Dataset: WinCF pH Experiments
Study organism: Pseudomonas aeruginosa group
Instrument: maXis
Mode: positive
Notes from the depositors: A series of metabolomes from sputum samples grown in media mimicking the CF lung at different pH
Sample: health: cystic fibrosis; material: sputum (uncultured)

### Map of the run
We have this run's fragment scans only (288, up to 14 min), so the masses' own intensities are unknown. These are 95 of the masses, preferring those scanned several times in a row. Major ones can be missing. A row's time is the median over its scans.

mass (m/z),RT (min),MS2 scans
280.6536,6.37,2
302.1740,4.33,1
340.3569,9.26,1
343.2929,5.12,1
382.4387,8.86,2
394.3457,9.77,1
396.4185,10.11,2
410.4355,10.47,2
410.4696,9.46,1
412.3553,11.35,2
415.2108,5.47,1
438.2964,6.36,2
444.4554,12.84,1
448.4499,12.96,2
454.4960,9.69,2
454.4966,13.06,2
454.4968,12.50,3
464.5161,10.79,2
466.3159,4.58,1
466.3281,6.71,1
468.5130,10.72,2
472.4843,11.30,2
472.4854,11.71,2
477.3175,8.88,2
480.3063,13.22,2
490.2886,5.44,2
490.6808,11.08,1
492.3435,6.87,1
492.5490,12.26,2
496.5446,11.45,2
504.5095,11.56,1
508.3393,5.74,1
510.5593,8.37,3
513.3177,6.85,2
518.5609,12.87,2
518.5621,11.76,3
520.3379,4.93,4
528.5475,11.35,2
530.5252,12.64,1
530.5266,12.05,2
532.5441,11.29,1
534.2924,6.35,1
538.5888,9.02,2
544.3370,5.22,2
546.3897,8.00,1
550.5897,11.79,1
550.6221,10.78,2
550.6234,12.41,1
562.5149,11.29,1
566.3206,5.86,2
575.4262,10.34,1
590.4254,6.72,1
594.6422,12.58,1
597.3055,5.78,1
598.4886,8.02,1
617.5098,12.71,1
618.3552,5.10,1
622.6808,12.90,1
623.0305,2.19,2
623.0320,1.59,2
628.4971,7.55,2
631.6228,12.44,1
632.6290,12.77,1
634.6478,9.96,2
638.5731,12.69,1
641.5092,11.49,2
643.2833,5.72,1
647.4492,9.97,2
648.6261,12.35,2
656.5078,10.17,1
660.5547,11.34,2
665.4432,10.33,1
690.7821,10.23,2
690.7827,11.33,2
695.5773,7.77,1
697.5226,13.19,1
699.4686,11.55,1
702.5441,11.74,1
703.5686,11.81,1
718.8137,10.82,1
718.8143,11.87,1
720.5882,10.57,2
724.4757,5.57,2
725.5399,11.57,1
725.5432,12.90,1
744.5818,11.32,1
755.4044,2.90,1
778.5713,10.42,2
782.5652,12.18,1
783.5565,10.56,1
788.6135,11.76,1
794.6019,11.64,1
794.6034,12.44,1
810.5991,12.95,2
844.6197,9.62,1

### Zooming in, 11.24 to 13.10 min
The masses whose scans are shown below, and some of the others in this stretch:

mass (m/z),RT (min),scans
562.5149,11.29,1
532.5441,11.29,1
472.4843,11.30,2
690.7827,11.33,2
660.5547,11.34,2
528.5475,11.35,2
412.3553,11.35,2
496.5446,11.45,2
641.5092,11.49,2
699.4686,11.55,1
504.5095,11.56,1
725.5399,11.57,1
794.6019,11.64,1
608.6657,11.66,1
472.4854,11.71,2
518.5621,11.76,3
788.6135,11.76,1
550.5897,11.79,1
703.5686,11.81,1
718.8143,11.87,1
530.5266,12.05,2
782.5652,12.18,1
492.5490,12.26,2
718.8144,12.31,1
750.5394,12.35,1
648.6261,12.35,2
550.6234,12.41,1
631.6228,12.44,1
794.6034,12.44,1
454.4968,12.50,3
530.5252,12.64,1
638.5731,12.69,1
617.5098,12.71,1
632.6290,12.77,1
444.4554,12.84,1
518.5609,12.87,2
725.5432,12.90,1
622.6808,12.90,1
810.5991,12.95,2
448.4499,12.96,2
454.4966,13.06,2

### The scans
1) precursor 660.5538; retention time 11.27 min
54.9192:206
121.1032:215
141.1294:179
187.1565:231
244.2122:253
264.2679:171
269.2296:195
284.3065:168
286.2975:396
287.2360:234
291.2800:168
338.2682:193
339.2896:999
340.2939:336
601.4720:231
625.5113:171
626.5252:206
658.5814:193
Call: Ion formula probably C41H74NO5+.

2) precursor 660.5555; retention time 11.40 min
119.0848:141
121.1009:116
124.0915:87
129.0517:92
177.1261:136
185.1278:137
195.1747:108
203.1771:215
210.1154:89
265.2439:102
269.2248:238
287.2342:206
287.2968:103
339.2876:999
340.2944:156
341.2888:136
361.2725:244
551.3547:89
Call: Ion C41H74NO5+, likely [M+NH4]+ of C41H70O5; structure open. A better scan would help confirm this.
Assigned peaks: 119.0848 = C9H11+; 121.1009 = C9H13+; 177.1261 = C12H17O+; 195.1747 = C13H23O+; 269.2248 = C20H29+; 339.2876 = C21H39O3+; 361.2725 = C23H37O3+

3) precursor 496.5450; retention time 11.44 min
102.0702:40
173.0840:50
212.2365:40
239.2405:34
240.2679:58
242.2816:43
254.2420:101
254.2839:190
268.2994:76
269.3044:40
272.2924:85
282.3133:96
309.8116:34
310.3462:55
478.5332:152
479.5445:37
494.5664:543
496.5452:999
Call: Ion formula probably C33H70NO+.

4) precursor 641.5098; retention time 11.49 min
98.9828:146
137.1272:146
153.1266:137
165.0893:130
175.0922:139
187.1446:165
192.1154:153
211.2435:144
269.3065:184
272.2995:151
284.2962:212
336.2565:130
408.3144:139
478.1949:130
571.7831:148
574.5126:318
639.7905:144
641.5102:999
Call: Ion formula probably C39H70NaO5+. Another ion of the same compound would help confirm this.

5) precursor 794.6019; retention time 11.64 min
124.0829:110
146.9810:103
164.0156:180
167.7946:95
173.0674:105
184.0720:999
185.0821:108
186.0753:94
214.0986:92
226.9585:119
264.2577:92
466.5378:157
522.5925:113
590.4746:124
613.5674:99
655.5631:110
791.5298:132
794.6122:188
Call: Tentatively the lipid PC O-38:5 (C46H84NO7P, [M+H]+). A better scan would help confirm this.
Assigned peaks: 655.5631 = C43H75O4+ (loss of C3H10NO3P); 794.6122 = C46H85NO7P+ (precursor)

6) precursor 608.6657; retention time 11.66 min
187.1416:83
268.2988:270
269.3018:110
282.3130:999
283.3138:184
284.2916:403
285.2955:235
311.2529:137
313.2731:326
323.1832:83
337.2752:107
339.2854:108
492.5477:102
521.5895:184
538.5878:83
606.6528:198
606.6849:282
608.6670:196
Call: Ion formula probably C41H86NO+. A better scan would help confirm this.

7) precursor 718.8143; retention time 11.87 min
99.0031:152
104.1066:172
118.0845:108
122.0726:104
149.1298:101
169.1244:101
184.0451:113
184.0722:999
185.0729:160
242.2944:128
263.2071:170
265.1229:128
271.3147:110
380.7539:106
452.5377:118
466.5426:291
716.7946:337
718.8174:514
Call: By mass alone: 104.1066 C5H14NO+. No formula scored well. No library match.

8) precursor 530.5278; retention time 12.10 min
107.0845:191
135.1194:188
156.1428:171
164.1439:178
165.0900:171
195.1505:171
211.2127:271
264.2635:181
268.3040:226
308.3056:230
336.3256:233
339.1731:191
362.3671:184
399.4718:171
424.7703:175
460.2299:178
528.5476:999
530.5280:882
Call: Ion formula probably C36H68NO+. A better scan would help confirm this. Some main peaks are unassigned, so the spectrum may be mixed.

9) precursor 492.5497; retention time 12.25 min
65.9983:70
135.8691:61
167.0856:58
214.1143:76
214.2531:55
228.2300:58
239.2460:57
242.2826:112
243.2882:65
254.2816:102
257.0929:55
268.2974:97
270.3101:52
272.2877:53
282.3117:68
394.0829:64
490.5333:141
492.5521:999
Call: Ion formula probably C34H70N+.

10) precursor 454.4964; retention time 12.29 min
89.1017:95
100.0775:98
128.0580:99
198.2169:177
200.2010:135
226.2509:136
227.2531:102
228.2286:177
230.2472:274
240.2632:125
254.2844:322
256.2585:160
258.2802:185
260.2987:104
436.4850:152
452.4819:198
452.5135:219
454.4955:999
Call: The ion is C30H64NO+. A better scan would help confirm this.

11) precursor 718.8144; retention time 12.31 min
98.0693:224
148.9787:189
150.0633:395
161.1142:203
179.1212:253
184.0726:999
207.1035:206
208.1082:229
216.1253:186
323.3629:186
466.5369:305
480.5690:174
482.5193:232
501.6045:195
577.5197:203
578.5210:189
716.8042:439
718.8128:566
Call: No formula scored well. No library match.

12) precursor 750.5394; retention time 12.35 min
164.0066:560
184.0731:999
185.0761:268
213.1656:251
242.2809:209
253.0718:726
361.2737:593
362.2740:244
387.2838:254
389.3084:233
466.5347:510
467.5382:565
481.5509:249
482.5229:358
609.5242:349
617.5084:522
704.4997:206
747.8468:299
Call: The ion is best explained as C43H77NO7P+.
Assigned peaks: 361.2737 = C23H37O3+; 389.3084 = C28H39N+•; 466.5347 = C32H68N+; 609.5242 = C41H69O3+ (loss of C2H8NO4P); 704.4997 = C41H71NO6P+ (loss of C2H6O)

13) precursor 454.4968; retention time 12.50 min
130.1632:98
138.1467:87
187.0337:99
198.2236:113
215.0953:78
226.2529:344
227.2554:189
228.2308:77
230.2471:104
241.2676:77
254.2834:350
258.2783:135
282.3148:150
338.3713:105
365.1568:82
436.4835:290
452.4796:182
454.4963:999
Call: Ion formula probably C30H64NO+.

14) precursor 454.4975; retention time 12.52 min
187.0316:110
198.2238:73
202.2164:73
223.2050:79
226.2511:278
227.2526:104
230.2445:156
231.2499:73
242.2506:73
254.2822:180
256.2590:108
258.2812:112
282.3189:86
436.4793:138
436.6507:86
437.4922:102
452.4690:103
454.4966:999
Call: Ion formula probably C30H64NO+.

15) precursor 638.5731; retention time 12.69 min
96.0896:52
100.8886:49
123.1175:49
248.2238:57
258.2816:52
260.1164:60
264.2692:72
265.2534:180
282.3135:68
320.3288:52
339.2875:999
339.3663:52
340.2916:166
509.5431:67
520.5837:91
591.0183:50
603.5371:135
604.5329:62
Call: The fragments point to diacylglycerol: DG 18:1_18:1, C39H72O5, [M+NH4]+.
Assigned peaks: 123.1175 = C9H15+; 264.2692 = C18H34N+; 265.2534 = C18H33O+; 282.3135 = C19H40N+; 320.3288 = C22H42N+; 339.2875 = C21H39O3+; 520.5837 = C36H74N+ (loss of C3H2O5); 603.5371 = C39H71O4+ (loss of H2O + NH3); 604.5329 = C38H70NO4+

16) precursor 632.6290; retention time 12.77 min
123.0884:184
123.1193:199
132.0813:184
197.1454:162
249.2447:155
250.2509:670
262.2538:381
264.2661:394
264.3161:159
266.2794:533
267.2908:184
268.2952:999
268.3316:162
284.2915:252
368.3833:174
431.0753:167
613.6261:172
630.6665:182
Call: By mass alone: 132.0813 C9H10N+. No formula scored well. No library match.

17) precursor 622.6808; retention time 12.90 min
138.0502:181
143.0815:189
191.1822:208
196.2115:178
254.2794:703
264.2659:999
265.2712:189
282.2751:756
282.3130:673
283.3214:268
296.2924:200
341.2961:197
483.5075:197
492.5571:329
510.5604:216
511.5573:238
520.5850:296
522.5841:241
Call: No formula scored well. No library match.

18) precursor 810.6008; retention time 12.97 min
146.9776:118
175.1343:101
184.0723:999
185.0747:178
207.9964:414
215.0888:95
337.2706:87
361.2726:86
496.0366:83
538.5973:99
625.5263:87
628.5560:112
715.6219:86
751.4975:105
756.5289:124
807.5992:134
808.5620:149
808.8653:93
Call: Probably PC 38:4, C46H84NO8P, as [M+H]+.

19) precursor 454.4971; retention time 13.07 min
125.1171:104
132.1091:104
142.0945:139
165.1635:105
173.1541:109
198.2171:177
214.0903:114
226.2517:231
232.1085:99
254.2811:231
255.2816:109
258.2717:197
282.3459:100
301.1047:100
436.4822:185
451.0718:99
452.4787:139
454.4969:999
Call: Ion formula probably C30H64NO+. A better scan would help confirm this.

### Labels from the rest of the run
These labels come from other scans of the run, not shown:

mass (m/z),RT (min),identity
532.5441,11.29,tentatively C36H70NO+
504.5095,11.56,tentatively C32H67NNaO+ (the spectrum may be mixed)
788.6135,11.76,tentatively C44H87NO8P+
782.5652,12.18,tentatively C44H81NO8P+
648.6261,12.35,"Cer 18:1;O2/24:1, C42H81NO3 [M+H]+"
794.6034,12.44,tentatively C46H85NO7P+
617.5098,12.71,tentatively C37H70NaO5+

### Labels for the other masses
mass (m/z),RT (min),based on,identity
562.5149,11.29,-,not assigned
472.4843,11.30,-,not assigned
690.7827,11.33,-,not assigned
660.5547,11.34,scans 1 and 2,probably C41H70O5 [M+NH4]+
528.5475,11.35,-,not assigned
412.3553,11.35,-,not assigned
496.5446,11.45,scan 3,tentatively C33H70NO+
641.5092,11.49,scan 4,tentatively C39H70NaO5+
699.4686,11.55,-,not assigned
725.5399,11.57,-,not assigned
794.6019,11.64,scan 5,"tentatively PC O-38:5, C46H84NO7P [M+H]+"
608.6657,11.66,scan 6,tentatively C41H86NO+
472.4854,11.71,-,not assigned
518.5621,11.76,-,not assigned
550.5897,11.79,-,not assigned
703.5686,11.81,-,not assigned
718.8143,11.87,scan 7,not assigned
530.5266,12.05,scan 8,tentatively C36H68NO+ (the spectrum may be mixed)
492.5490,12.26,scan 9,tentatively C34H70N+
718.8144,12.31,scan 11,not assigned
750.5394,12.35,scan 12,C43H77NO7P+
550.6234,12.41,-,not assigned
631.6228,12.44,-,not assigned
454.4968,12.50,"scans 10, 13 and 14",probably C30H64NO+
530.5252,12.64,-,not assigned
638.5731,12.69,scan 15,"DG 18:1_18:1, C39H72O5 [M+NH4]+"
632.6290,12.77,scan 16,not assigned
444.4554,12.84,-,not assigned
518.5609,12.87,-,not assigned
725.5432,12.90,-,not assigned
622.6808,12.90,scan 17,not assigned
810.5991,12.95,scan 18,"likely PC 38:4, C46H84NO8P [M+H]+"
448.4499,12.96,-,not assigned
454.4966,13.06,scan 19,tentatively C30H64NO+